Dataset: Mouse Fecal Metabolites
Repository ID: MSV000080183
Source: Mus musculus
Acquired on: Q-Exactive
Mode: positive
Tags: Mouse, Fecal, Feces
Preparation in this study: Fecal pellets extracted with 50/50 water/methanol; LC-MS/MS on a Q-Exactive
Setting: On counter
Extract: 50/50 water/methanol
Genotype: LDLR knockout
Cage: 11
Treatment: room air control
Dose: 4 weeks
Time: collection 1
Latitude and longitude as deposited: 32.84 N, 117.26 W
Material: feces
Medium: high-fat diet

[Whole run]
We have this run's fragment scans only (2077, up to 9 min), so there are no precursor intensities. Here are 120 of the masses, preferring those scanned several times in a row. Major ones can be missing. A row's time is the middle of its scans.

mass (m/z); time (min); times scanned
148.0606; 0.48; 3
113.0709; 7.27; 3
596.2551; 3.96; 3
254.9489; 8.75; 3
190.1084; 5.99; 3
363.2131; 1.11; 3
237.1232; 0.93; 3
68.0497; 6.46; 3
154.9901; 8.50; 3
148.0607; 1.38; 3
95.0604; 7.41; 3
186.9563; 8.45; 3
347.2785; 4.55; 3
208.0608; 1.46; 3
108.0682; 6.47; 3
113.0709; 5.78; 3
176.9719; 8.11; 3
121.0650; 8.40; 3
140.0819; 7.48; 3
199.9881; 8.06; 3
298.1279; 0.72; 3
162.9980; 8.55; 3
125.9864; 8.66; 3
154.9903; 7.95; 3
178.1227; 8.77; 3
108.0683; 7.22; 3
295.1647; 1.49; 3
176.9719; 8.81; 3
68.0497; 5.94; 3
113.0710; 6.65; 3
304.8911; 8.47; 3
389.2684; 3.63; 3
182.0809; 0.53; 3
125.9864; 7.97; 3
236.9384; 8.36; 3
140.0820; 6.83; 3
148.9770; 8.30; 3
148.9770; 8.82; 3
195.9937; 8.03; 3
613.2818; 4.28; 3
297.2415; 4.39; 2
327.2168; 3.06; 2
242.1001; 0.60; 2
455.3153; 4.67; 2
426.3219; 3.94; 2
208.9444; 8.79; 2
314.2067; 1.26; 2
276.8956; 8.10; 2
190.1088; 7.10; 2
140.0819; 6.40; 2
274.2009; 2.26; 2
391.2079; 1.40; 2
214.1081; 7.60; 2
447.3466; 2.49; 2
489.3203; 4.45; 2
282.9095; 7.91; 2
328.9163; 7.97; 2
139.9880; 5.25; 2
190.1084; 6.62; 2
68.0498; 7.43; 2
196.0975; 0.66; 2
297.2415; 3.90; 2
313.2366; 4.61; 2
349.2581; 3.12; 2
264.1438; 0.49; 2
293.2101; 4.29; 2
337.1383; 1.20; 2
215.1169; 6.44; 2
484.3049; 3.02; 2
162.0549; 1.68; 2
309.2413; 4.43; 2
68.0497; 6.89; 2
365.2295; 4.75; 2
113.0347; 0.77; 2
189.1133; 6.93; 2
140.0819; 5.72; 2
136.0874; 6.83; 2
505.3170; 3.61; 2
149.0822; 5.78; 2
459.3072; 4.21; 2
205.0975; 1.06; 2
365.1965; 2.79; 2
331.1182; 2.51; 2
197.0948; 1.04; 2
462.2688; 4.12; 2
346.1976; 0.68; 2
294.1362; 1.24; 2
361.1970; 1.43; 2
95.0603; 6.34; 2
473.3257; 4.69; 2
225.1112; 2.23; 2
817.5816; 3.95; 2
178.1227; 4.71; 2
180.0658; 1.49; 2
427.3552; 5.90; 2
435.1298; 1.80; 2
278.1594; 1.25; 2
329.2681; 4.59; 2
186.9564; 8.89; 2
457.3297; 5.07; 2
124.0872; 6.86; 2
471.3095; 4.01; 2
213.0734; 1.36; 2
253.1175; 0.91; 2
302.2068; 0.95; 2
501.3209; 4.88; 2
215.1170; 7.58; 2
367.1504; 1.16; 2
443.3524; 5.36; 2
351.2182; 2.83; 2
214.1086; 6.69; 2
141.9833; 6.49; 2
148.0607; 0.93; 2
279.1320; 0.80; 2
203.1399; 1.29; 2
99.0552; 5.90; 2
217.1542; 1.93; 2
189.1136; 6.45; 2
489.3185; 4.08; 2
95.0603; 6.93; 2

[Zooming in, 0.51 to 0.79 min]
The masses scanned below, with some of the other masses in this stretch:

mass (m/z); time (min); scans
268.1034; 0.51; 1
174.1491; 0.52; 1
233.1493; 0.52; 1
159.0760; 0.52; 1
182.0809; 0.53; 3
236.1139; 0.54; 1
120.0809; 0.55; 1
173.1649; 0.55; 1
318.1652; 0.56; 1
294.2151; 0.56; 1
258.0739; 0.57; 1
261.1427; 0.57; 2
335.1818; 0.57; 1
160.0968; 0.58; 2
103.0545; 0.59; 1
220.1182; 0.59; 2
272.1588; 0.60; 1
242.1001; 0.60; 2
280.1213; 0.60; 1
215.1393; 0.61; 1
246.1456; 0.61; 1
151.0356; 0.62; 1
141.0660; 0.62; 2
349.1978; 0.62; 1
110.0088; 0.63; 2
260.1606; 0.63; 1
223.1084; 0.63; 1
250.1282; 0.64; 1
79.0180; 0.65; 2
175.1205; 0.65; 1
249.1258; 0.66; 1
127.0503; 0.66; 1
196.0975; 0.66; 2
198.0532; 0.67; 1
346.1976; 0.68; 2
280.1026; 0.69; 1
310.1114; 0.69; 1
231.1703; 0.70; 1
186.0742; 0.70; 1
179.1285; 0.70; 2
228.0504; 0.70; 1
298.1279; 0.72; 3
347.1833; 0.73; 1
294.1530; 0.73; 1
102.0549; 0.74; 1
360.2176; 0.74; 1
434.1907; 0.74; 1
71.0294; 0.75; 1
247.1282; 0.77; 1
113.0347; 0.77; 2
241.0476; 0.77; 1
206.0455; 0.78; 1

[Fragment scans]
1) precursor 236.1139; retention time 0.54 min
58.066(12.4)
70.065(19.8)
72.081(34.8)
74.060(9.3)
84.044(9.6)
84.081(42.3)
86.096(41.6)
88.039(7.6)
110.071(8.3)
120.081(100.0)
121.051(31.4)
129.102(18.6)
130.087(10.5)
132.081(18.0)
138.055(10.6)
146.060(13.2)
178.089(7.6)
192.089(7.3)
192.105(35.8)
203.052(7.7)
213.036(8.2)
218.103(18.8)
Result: C9H18NO6+; most likely C9H17NO6 as [M+H]+. No structure assigned. This scan alone may not settle the call. Confidence 0.83.
Assigned peaks: 218.103: C9H16NO5+ loss of H2O; 146.060: C9H8NO+; 138.055: C7H8NO2+; 130.087: C6H12NO2+ loss of C3H6O4; 120.081: C8H10N+; 88.039: C3H6NO2+ loss of C6H12O4; 86.096: C5H12N+ loss of C4H6O6; 84.081: C5H10N+ loss of C4H8O6; 84.044: C4H6NO+ loss of C5H12O5; 74.060: C3H8NO+ loss of C6H10O5; 72.081: C4H10N+ loss of C5H8O6; 70.065: C4H8N+ loss of C5H10O6; 58.066: C3H8N+ loss of C6H10O6

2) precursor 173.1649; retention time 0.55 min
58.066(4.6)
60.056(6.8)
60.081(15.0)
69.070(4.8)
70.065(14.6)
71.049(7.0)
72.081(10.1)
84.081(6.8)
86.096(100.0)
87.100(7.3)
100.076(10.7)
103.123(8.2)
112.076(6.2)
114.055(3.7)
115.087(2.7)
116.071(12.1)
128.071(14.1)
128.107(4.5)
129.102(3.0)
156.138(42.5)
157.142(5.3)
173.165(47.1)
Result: C9H21N2O+; most likely C9H20N2O as [M+H]+. No structure assigned. Confidence 0.97. Class: Carboximidic acids and derivatives.
Assigned peaks: 173.165: precursor; 156.138: C9H18NO+ loss of NH3; 128.107: C7H14NO+ loss of C2H7N; 103.123: C5H15N2+ loss of C4H6O; 100.076: C5H10NO+ loss of C4H11N; 86.096: C5H12N+ loss of C4H9NO; 84.081: C5H10N+ loss of C4H11NO; 72.081: C4H10N+ loss of C5H11NO; 71.049: C4H7O+ loss of C5H14N2; 70.065: C4H8N+ loss of C5H13NO; 69.070: C5H9+ loss of C4H12N2O; 60.081: C3H10N+ loss of C6H11NO; 58.066: C3H8N+ loss of C6H13NO

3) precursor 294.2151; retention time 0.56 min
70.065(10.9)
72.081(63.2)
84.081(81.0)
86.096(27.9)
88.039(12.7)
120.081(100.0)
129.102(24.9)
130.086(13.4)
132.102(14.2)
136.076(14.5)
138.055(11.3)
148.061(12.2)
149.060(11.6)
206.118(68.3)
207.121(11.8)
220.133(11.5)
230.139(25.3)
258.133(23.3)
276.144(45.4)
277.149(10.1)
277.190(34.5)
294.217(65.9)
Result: C16H28N3O2+; most likely C16H27N3O2 as [M+H]+. No structure assigned. Confidence 0.88.
Assigned peaks: 294.217: precursor; 277.190: C16H25N2O2+ loss of NH3; 220.133: C13H18NO2+ loss of C3H10N2; 206.118: C12H16NO2+ loss of C4H12N2; 149.060: C9H9O2+ loss of C7H19N3; 138.055: C7H8NO2+ loss of C9H20N2; 136.076: C8H10NO+ loss of C8H18N2O; 132.102: C6H14NO2+ loss of C10H14N2; 130.086: C6H12NO2+ loss of C10H16N2; 129.102: C6H13N2O+ loss of C10H15NO; 120.081: C8H10N+ loss of C8H18N2O2; 88.039: C3H6NO2+; 86.096: C5H12N+; 84.081: C5H10N+; 72.081: C4H10N+; 70.065: C4H8N+
Structure candidates for C16H27N3O2 [M+H]+, most likely first: NCCCCNCCCNC(=O)CCc1ccc(O)cc1 (in silico) 0.06; NCCCCNCCCNC(=O)CCc1ccccc1O (in silico) 0.05; not listed 0.89

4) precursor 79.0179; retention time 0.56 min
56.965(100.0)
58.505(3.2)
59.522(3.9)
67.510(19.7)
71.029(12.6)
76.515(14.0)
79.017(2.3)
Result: Tentative composition C5H3O+. Possibly formed in the source. Some main peaks are unassigned, so the spectrum may be mixed.

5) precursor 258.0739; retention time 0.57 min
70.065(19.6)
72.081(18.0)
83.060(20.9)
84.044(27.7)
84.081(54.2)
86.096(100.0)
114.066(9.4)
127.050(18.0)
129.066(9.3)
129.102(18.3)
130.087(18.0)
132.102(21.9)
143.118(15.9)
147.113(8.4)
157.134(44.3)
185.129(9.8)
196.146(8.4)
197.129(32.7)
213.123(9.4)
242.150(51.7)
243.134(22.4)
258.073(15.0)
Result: Tentatively pantothenic acid, CC(C)(CO)C(O)C(=O)NCCC(=O)O or a related isomer (C9H17NO5, [M+K]+). Another ion of the same compound would help confirm this. Confidence 0.62.
Assigned peaks: 258.073: precursor; 132.102: C6H14NO2+ loss of C3H3KO3; 130.087: C6H12NO2+ loss of C3H5KO3; 86.096: C5H12N+ loss of C4H5KO5; 84.081: C5H10N+ loss of C4H7KO5; 84.044: C4H6NO+ loss of C5H11KO4; 72.081: C4H10N+ loss of C5H7KO5; 70.065: C4H8N+ loss of C5H9KO5

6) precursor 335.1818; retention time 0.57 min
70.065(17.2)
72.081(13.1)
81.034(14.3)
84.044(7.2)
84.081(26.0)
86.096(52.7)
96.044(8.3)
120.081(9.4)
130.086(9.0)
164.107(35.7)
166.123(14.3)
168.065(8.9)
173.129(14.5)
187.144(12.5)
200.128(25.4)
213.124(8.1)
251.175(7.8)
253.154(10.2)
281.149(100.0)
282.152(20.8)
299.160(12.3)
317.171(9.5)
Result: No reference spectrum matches. Ranked ion formulas (unconfirmed): C14H27N2O7+, score 0.51. Top candidate: [M+H]+ of C14H26N2O7. Under C14H27N2O7+: fragment formulas: 317.171 C14H25N2O6+, 299.160 C14H23N2O5+, 281.149 C14H21N2O4+, 253.154 C13H21N2O3+, 213.124 C10H17N2O3+, 200.128 C10H18NO3+, 187.144 C9H19N2O2+, 173.129 C8H17N2O2+, 168.065 C8H10NO3+, 166.123 C10H16NO+, 164.107 C10H14NO+, 130.086 C6H12NO2+, 120.081 C8H10N+, 96.044 C5H6NO+, 86.096 C5H12N+, 84.081 C5H10N+, 84.044 C4H6NO+, 81.034 C5H5O+, 72.081 C4H10N+, 70.065 C4H8N+. Mass differences fit 2 H2O to 299.160, 3 H2O to 281.149, C6H10O5 to 173.129.

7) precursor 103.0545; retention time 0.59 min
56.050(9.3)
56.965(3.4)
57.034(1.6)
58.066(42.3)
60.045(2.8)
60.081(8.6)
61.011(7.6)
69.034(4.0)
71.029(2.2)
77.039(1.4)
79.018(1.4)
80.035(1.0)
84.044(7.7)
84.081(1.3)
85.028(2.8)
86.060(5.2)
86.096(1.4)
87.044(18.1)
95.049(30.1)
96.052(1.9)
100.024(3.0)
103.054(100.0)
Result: Composition C8H7+; not identified further. This scan alone may not settle the call.

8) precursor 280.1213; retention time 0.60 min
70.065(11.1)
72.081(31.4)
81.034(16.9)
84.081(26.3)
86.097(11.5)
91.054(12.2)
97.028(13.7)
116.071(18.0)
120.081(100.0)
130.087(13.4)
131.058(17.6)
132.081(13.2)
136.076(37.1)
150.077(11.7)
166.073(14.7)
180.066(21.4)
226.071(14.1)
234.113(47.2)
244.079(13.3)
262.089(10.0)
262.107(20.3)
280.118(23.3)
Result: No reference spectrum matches. No confident formula. By mass alone: 132.081 C9H10N+, 120.081 C8H10N+, 116.071 C5H10NO2+, 91.054 C7H7+, 86.097 C5H12N+, 84.081 C5H10N+, 72.081 C4H10N+, 70.065 C4H8N+.

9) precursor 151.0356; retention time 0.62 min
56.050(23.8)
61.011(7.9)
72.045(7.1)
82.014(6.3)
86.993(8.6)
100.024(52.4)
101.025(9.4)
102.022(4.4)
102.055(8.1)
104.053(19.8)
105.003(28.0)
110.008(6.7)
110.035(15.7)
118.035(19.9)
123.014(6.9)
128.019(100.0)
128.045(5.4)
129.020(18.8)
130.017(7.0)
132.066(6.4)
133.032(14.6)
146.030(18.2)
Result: Probably not a sample metabolite as such: magnesium adduct ion, MgC5H7N2O2+. This scan alone may not settle the call. Confidence 0.77.

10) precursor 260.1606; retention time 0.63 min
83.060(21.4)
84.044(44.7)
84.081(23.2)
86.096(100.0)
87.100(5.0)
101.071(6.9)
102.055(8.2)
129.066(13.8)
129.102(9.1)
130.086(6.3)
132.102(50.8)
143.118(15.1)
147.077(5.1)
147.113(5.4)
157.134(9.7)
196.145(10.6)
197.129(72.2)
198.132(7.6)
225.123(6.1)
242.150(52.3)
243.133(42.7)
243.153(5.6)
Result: Tentatively Gln-Leu, CC(C)CC(NC(=O)C(N)CCC(N)=O)C(=O)O or a related isomer (C11H21N3O4, [M+H]+). Confidence 0.52. Class: Carboxylic acids and derivatives.
Assigned peaks: 243.133: C11H19N2O4+ loss of NH3; 242.150: C11H20N3O3+ loss of H2O; 225.123: C11H17N2O3+ loss of H2O + NH3; 197.129: C10H17N2O2+ loss of CH5NO2; 196.145: C10H18N3O+ loss of CH2O2 + H2O; 157.134: C8H17N2O+ loss of C3H5NO3; 147.113: C6H15N2O2+ loss of C5H7NO2; 147.077: C5H11N2O3+ loss of C6H11NO; 143.118: C7H15N2O+ loss of C4H7NO3; 132.102: C6H14NO2+ loss of C5H8N2O2; 130.086: C6H12NO2+ loss of C5H10N2O2; 129.102: C6H13N2O+ loss of C5H9NO3; 129.066: C5H9N2O2+ loss of C6H13NO2; 102.055: C4H8NO2+ loss of C7H14N2O2; 101.071: C4H9N2O+ loss of C7H13NO3; 86.096: C5H12N+ loss of C6H10N2O4; 84.081: C5H10N+ loss of C6H12N2O4; 84.044: C4H6NO+ loss of C7H16N2O3; 83.060: C4H7N2+ loss of C7H15NO4

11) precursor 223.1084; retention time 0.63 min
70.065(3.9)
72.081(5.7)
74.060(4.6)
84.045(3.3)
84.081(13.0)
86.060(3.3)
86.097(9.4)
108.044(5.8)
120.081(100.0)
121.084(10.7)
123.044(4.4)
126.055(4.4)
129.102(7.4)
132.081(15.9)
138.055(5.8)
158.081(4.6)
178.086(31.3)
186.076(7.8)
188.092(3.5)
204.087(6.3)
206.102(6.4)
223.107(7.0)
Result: C11H15N2O3+; most likely C11H14N2O3 as [M+H]+. No structure assigned. Confidence 0.81. Class: Carboxylic acids and derivatives.
Assigned peaks: 223.107: precursor; 178.086: C10H12NO2+ loss of CH3NO; 158.081: C7H12NO3+ loss of C4H3N; 138.055: C7H8NO2+ loss of C4H7NO; 132.081: C9H10N+ loss of C2H5NO3; 126.055: C6H8NO2+ loss of C5H7NO; 123.044: C7H7O2+ loss of C4H8N2O; 120.081: C8H10N+ loss of C3H5NO3; 108.044: C6H6NO+ loss of C5H9NO2; 86.097: C5H12N+ loss of C6H3NO3; 84.081: C5H10N+ loss of C6H5NO3; 74.060: C3H8NO+ loss of C8H7NO2; 72.081: C4H10N+ loss of C7H5NO3

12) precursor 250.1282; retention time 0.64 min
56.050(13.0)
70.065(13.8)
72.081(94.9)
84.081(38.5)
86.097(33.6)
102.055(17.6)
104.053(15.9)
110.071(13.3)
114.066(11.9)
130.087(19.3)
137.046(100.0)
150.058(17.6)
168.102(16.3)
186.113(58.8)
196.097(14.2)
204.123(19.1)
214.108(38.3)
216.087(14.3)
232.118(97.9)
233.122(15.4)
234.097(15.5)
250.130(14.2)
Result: C10H20NO6+; most likely C10H19NO6 as [M+H]+. No structure assigned. Confidence 0.89.
Assigned peaks: 250.130: precursor; 234.097: C9H16NO6+ loss of CH4; 232.118: C10H18NO5+ loss of H2O; 216.087: C9H14NO5+; 214.108: C10H16NO4+ loss of 2 H2O; 204.123: C9H18NO4+ loss of CH2O2; 196.097: C10H14NO3+ loss of 3 H2O; 186.113: C9H16NO3+ loss of CH2O2 + H2O; 168.102: C9H14NO2+; 130.087: C6H12NO2+ loss of C4H8O4; 102.055: C4H8NO2+ loss of C6H12O4; 86.097: C5H12N+ loss of C5H8O6; 84.081: C5H10N+ loss of C5H10O6; 72.081: C4H10N+ loss of C6H10O6; 70.065: C4H8N+ loss of C6H12O6; 56.050: C3H6N+ loss of C7H14O6
Structure candidates for C10H19NO6 [M+H]+, most likely first: CC(C)C(NCC(=O)C(O)C(O)CO)C(=O)O 0.08; Conagenin, CC(O)C(C)C(O)C(=O)NC(C)(CO)C(=O)O 0.05; not listed 0.87

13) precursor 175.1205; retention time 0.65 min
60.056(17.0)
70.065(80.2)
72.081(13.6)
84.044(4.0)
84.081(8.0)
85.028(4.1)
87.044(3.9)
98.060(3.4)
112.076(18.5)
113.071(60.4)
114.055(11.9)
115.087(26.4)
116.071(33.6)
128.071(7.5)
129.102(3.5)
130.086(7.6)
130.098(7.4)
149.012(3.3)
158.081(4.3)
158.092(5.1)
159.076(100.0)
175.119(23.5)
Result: [M+H]+ of C6H14N4O2, probably Arginine, NC(N)=NCCCC(N)C(=O)O. Confidence 0.89. Class: Carboxylic acids and derivatives.
Assigned peaks: 175.119: precursor; 158.092: C6H12N3O2+ loss of NH3; 130.098: C5H12N3O+ loss of CH3NO; 116.071: C5H10NO2+ (*CCCC(N)C(=O)O); 115.087: C5H11N2O+ loss of CH4N2O; 114.055: C5H8NO2+ loss of CH7N3; 113.071: C5H9N2O+ loss of CH6N2O; 85.028: C4H5O2+ loss of C2H10N4; 84.081: C5H10N+ loss of CH5N3O2; 72.081: C4H10N+ loss of C2H5N3O2; 70.065: C4H8N+ loss of C2H7N3O2
Structure candidates for C6H14N4O2 [M+H]+, most likely first: Arginine, NC(N)=NCCCC(N)C(=O)O 0.89; not listed 0.11

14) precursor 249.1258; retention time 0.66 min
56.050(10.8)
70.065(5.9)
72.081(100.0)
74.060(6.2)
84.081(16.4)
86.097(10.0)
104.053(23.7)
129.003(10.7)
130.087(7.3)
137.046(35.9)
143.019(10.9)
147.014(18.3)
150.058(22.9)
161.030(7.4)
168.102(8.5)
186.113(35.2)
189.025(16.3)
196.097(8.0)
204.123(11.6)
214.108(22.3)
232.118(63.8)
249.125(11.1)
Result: C10H21N2O3S+; most likely C10H20N2O3S as [M+H]+. No structure assigned. Confidence 0.95.
Assigned peaks: 249.125: precursor; 186.113: C9H16NO3+ loss of CH5NS; 168.102: C9H14NO2+; 150.058: C5H12NO2S+ loss of C5H9NO; 130.087: C6H12NO2+ loss of C4H9NOS; 104.053: C4H10NS+ loss of C6H11NO3; 86.097: C5H12N+ loss of C5H9NO3S; 84.081: C5H10N+ loss of C5H11NO3S; 74.060: C3H8NO+ loss of C7H13NO2S; 72.081: C4H10N+ loss of C6H11NO3S; 70.065: C4H8N+ loss of C6H13NO3S; 56.050: C3H6N+ loss of C7H15NO3S

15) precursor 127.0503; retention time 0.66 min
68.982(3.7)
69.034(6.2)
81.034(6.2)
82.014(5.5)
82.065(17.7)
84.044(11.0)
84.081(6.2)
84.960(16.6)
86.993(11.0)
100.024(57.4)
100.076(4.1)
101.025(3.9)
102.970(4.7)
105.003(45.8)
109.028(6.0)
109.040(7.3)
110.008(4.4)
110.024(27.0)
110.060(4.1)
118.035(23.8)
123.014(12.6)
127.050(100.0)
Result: Tentatively Thymine, Cc1cnc(O)nc1O (C5H6N2O2, [M+H]+). Some main peaks are unassigned, so the spectrum may be mixed.

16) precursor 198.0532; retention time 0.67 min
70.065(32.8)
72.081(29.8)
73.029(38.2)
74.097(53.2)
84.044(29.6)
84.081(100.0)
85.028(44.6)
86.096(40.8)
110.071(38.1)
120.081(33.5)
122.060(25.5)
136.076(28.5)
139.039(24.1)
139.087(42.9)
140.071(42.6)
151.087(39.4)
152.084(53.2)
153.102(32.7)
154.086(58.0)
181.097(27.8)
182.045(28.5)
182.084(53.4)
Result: C7H13KNO3+; most likely C7H13NO3 as [M+K]+. No structure assigned. Another ion of the same compound would help confirm this. Confidence 0.78.
Assigned peaks: 140.071: C7H10NO2+; 122.060: C7H8NO+; 86.096: C5H12N+ loss of C2HKO3; 85.028: C4H5O2+ loss of C3H8KNO; 84.081: C5H10N+ loss of C2H3KO3; 84.044: C4H6NO+ loss of C3H7KO2; 74.097: C4H12N+ loss of C3HKO3; 73.029: C3H5O2+ loss of C4H8KNO; 72.081: C4H10N+ loss of C3H3KO3; 70.065: C4H8N+ loss of C3H5KO3

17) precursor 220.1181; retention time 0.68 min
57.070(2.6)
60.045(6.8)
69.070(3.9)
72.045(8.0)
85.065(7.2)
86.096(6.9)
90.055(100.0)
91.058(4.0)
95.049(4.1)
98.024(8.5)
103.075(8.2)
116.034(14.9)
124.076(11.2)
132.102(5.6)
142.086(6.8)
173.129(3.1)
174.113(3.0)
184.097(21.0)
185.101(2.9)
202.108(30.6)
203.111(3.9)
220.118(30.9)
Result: Appears at about the same time as scan 5, and together they fit one molecule, C9H17NO5, as [M+K]+ there and [M+H]+ here. Neutral formula C9H17NO5 ([M+H]+); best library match pantothenic acid, SMILES CC(C)(CO)C(O)C(=O)NCCC(=O)O.
Assigned peaks: 220.118: precursor; 202.108: C9H16NO4+ loss of H2O; 184.097: C9H14NO3+ loss of 2 H2O; 174.113: C8H16NO3+ loss of CH2O2; 142.086: C7H12NO2+ loss of C2H6O3; 124.076: C7H10NO+; 116.034: C4H6NO3+ (*C(=O)NCCC(=O)O); 103.075: C5H11O2+ (*C(O)C(C)(C)CO); 98.024: C4H4NO2+; 95.049: C6H7O+; 90.055: C3H8NO2+ loss of C6H10O3; 86.096: C5H12N+ loss of C4H6O5; 85.065: C5H9O+ loss of C4H9NO4; 72.045: C3H6NO+ loss of C6H12O4; 69.070: C5H9+ loss of C4H9NO5; 57.070: C4H9+ loss of C5H9NO5

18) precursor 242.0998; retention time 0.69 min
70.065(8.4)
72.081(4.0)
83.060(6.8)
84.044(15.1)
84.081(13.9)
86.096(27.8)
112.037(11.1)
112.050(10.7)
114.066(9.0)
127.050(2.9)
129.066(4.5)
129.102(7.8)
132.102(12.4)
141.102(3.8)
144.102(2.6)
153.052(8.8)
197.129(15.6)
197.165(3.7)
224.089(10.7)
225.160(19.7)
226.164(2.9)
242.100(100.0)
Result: Elutes with scan 17, and together they fit one molecule, C9H17NO5, as [M+H]+ there and [M+Na]+ here. Tentatively pantothenic acid, CC(C)(CO)C(O)C(=O)NCCC(=O)O (C9H17NO5, [M+Na]+). Confidence 0.57.
Assigned peaks: 242.100: precursor; 224.089: C9H15NNaO4+ loss of H2O; 153.052: C6H10NaO3+ loss of C3H7NO2; 144.102: C7H14NO2+ loss of C2H3NaO3; 132.102: C6H14NO2+ loss of C3H3NaO3; 112.037: C3H7NNaO2+ loss of C6H10O3; 86.096: C5H12N+ loss of C4H5NaO5; 84.081: C5H10N+ loss of C4H7NaO5; 84.044: C4H6NO+ loss of C5H11NaO4; 72.081: C4H10N+ loss of C5H7NaO5; 70.065: C4H8N+ loss of C5H9NaO5
Structure candidates for C9H17NO5 [M+Na]+, most likely first: pantothenic acid, CC(C)(CO)C(O)C(=O)NCCC(=O)O 0.57; not listed 0.43

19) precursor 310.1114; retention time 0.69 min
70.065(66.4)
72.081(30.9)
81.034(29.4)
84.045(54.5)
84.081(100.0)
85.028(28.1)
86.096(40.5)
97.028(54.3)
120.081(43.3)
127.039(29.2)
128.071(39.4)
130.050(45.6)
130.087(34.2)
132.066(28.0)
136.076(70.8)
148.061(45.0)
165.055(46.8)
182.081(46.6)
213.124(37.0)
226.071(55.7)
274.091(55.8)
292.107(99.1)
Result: Tentative composition C11H20NO9+. Confidence 0.50.
Assigned peaks: 274.091: C11H16NO7+ loss of 2 H2O; 226.071: C10H12NO5+; 182.081: C9H12NO3+; 165.055: C9H9O3+; 148.061: C5H10NO4+ loss of C6H10O5; 136.076: C8H10NO+; 132.066: C5H10NO3+ loss of C6H10O6; 130.087: C6H12NO2+ loss of C5H8O7; 130.050: C5H8NO3+ loss of C6H12O6; 128.071: C6H10NO2+ loss of C5H10O7; 127.039: C6H7O3+ loss of C5H13NO6; 120.081: C8H10N+; 97.028: C5H5O2+; 86.096: C5H12N+; 85.028: C4H5O2+; 84.081: C5H10N+; 84.045: C4H6NO+; 81.034: C5H5O+; 72.081: C4H10N+; 70.065: C4H8N+
Structure candidates for C11H19NO9 [M+H]+, most likely first: O=C(O)CCC(NCC(=O)C(O)C(O)C(O)CO)C(=O)O 0.10; not listed 0.90

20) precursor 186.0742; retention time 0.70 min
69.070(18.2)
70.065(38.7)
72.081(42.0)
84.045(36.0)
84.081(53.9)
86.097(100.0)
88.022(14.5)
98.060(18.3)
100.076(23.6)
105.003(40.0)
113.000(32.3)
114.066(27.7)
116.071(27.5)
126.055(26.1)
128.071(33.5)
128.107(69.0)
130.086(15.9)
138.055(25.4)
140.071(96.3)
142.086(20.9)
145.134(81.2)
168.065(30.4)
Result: C8H12NO4+; most likely C8H11NO4 as [M+H]+. No structure assigned. Confidence 0.81.
Assigned peaks: 168.065: C8H10NO3+ loss of H2O; 142.086: C7H12NO2+ loss of CO2; 140.071: C7H10NO2+ loss of CH2O2; 138.055: C7H8NO2+ loss of CH4O2; 130.086: C6H12NO2+ loss of C2O2; 128.071: C6H10NO2+ loss of C2H2O2; 126.055: C6H8NO2+ loss of C2H4O2; 116.071: C5H10NO2+ loss of C3H2O2; 100.076: C5H10NO+ loss of C3H2O3; 98.060: C5H8NO+ loss of C3H4O3; 86.097: C5H12N+ loss of C3O4; 84.081: C5H10N+ loss of C3H2O4; 84.045: C4H6NO+ loss of C4H6O3; 72.081: C4H10N+ loss of C4H2O4; 70.065: C4H8N+ loss of C4H4O4; 69.070: C5H9+ loss of C3H3NO4

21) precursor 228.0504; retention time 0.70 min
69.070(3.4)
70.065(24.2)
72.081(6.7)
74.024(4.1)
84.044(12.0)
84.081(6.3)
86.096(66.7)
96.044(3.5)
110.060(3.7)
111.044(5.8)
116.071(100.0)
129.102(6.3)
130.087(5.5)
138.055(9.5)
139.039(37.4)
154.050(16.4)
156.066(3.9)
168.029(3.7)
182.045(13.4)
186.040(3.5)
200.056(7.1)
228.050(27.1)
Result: Composition C9H10NO6+; not identified further.

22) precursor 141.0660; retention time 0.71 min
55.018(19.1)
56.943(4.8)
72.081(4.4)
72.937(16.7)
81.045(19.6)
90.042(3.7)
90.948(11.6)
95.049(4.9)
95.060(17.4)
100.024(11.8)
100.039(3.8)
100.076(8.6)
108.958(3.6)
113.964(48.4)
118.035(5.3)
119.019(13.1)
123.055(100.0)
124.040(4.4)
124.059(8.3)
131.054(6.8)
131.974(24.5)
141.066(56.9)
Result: C6H9N2O2+; most likely C6H8N2O2 as [M+H]+. No structure assigned. Confidence 0.84.
Assigned peaks: 141.066: precursor; 124.040: C6H6NO2+ loss of NH3; 123.055: C6H7N2O+ loss of H2O; 95.060: C5H7N2+ loss of CH2O2; 81.045: C4H5N2+ loss of C2H4O2; 55.018: C3H3O+ loss of C3H6N2O
Structure candidates for C6H8N2O2 [M+H]+, most likely first: imidazole propionate, O=C(O)CCc1c[nH]cn1 0.29; not listed 0.71

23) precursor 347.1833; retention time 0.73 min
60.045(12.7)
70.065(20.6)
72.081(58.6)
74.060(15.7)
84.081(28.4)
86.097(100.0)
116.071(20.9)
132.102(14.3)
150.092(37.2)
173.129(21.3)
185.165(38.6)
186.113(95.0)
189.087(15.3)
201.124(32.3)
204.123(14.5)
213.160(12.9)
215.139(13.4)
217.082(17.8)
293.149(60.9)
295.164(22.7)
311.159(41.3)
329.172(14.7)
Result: C15H27N2O7+; most likely C15H26N2O7 as [M+H]+. No structure assigned. Confidence 0.72.
Assigned peaks: 329.172: C15H25N2O6+ loss of H2O; 311.159: C15H23N2O5+ loss of 2 H2O; 293.149: C15H21N2O4+ loss of 3 H2O; 217.082: C8H13N2O5+ loss of C7H14O2; 215.139: C10H19N2O3+ loss of C5H8O4; 213.160: C11H21N2O2+ loss of C4H6O5; 204.123: C9H18NO4+ loss of C6H9NO3; 201.124: C9H17N2O3+ loss of C6H10O4; 189.087: C7H13N2O4+ loss of C8H14O3; 186.113: C9H16NO3+ loss of C6H11NO4; 185.165: C10H21N2O+ loss of C5H6O6; 173.129: C8H17N2O2+ loss of C7H10O5; 150.092: C9H12NO+ loss of C6H15NO6; 132.102: C6H14NO2+; 116.071: C5H10NO2+; 86.097: C5H12N+; 84.081: C5H10N+; 74.060: C3H8NO+; 72.081: C4H10N+; 70.065: C4H8N+; 60.045: C2H6NO+

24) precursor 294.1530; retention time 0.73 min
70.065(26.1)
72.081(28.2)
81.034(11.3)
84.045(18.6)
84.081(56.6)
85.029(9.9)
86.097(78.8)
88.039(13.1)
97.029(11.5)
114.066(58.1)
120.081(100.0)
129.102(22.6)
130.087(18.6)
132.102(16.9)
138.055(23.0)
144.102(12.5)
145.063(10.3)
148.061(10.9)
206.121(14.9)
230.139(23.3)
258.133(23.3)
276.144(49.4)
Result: C12H24NO7+; most likely C12H23NO7 as [M+H]+. No structure assigned. Confidence 0.89. Class: Carboxylic acids and derivatives.
Assigned peaks: 276.144: C12H22NO6+ loss of H2O; 258.133: C12H20NO5+ loss of 2 H2O; 230.139: C11H20NO4+ loss of CH2O2 + H2O; 148.061: C5H10NO4+ loss of C7H14O3; 144.102: C7H14NO2+ loss of C5H10O5; 138.055: C7H8NO2+; 132.102: C6H14NO2+ loss of C6H10O5; 130.087: C6H12NO2+ loss of C6H12O5; 120.081: C8H10N+; 97.029: C5H5O2+; 88.039: C3H6NO2+; 86.097: C5H12N+; 85.029: C4H5O2+; 84.081: C5H10N+; 84.045: C4H6NO+; 81.034: C5H5O+; 72.081: C4H10N+; 70.065: C4H8N+
Structure candidates for C12H23NO7 [M+H]+, most likely first: CC(C)CC(NC(C=O)C(O)C(O)C(O)CO)C(=O)O 0.07; CC(C)CC(NCC(=O)C(O)C(O)C(O)CO)C(=O)O 0.06; not listed 0.87

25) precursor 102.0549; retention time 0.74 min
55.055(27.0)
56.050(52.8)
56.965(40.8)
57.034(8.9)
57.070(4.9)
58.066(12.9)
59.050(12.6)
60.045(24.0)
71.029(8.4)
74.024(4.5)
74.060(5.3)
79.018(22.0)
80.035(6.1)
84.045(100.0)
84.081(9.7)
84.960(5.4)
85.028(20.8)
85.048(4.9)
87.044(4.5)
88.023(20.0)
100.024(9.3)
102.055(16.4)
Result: C4H8NO2+; most likely C4H7NO2 as [M+H]+. No structure assigned. Confidence 0.84.
Assigned peaks: 102.055: precursor; 85.028: C4H5O2+ loss of NH3; 84.045: C4H6NO+ loss of H2O; 74.060: C3H8NO+ loss of CO; 74.024: C2H4NO2+ loss of C2H4; 60.045: C2H6NO+ loss of C2H2O; 59.050: C3H7O+ loss of HNCO; 58.066: C3H8N+ loss of CO2; 57.034: C3H5O+ loss of CH3NO; 56.050: C3H6N+ loss of CH2O2

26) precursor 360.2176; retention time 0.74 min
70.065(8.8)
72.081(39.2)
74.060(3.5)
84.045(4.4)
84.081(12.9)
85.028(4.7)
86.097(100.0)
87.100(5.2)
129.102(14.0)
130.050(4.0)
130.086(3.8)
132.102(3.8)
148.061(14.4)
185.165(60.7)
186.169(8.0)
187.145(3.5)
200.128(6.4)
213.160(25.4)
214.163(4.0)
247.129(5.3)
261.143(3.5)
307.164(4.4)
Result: Tentative composition C21H30NO4+. This spectrum alone may not be enough to confirm it. Confidence 0.54.
Assigned peaks: 200.128: C10H18NO3+ loss of C11H12O; 148.061: C5H10NO4+; 86.097: C5H12N+; 85.028: C4H5O2+; 84.081: C5H10N+; 84.045: C4H6NO+; 72.081: C4H10N+; 70.065: C4H8N+

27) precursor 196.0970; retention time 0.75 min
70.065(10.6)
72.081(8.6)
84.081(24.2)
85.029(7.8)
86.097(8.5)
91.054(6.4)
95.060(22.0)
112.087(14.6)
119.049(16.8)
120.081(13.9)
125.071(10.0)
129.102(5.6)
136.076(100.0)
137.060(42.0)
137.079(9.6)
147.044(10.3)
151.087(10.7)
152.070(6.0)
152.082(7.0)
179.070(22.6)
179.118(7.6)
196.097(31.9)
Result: Tentatively Tyrosine methyl ester, COC(=O)C(N)Cc1ccc(O)cc1 (C10H13NO3, [M+H]+). Confidence 0.56.
Assigned peaks: 196.097: precursor; 179.070: C10H11O3+ loss of NH3; 152.070: C8H10NO2+ loss of C2H4O; 147.044: C9H7O2+; 137.060: C8H9O2+ loss of C2H5NO; 136.076: C8H10NO+ loss of C2H4O2; 120.081: C8H10N+ loss of C2H4O3; 119.049: C8H7O+ loss of C2H7NO2; 91.054: C7H7+ loss of C3H7NO3; 85.029: C4H5O2+ loss of C6H9NO; 84.081: C5H10N+ loss of C5H4O3; 72.081: C4H10N+ loss of C6H4O3; 70.065: C4H8N+ loss of C6H6O3
Structure candidates for C10H13NO3 [M+H]+, most likely first: Tyrosine methyl ester, COC(=O)C(N)Cc1ccc(O)cc1 0.56; not listed 0.44

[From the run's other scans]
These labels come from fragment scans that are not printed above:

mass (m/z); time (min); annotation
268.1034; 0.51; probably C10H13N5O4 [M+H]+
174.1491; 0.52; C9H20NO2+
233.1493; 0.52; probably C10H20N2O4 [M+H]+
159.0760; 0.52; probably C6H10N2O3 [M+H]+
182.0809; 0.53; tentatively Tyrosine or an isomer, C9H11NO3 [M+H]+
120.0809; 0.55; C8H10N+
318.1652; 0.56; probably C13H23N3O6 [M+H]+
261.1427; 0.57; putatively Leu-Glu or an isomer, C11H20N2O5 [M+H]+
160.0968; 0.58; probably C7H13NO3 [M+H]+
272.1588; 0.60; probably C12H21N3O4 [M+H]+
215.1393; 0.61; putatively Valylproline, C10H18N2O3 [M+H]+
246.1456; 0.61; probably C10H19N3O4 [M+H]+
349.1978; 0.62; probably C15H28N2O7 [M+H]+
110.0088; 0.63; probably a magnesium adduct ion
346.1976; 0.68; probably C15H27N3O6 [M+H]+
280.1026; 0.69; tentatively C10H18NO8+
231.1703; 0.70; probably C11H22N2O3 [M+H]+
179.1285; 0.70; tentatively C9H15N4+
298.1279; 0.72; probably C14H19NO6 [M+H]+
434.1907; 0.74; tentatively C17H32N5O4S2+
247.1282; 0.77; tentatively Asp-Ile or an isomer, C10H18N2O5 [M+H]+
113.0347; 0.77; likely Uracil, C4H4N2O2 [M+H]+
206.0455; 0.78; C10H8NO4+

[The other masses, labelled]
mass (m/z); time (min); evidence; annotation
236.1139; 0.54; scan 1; probably C9H17NO6 [M+H]+
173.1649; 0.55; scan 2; probably C9H20N2O [M+H]+
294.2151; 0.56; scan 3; probably C16H27N3O2 [M+H]+
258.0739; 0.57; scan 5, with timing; probably [M+K]+ of the molecule that gives 220.1182 (putatively pantothenic acid)
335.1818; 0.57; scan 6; unassigned
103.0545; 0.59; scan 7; probably C8H7+
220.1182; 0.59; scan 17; putatively pantothenic acid, C9H17NO5 [M+H]+
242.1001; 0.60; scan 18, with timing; probably [M+Na]+ of the molecule that gives 220.1182 (putatively pantothenic acid)
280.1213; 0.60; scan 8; unassigned
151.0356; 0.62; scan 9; probably a magnesium adduct ion
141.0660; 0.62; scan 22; probably C6H8N2O2 [M+H]+
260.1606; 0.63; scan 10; tentatively Gln-Leu or an isomer, C11H21N3O4 [M+H]+
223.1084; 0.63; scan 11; probably C11H14N2O3 [M+H]+
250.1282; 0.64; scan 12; probably C10H19NO6 [M+H]+
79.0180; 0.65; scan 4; tentatively C5H3O+ (the spectrum may be mixed)
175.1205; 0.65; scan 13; likely Arginine, C6H14N4O2 [M+H]+
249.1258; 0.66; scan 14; probably C10H20N2O3S [M+H]+
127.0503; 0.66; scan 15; tentatively Thymine, C5H6N2O2 [M+H]+ (the spectrum may be mixed)
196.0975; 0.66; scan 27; tentatively Tyrosine methyl ester, C10H13NO3 [M+H]+
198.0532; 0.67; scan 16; probably C7H13NO3 [M+K]+
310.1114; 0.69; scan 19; tentatively C11H20NO9+
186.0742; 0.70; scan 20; probably C8H11NO4 [M+H]+
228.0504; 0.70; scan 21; probably C9H10NO6+
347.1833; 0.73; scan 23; probably C15H26N2O7 [M+H]+
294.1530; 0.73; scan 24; probably C12H23NO7 [M+H]+
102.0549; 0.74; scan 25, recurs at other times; probably C4H7NO2 [M+H]+ (perhaps background, or a peak's tail)
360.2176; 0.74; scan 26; tentatively C21H30NO4+
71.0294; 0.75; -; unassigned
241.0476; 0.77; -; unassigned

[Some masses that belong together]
- At 0.59 min, 3 masses probably come from one molecule, putatively pantothenic acid (C9H17NO5): 220.1182 [M+H]+, 242.1001 [M+Na]+ and 258.0739 [M+K]+.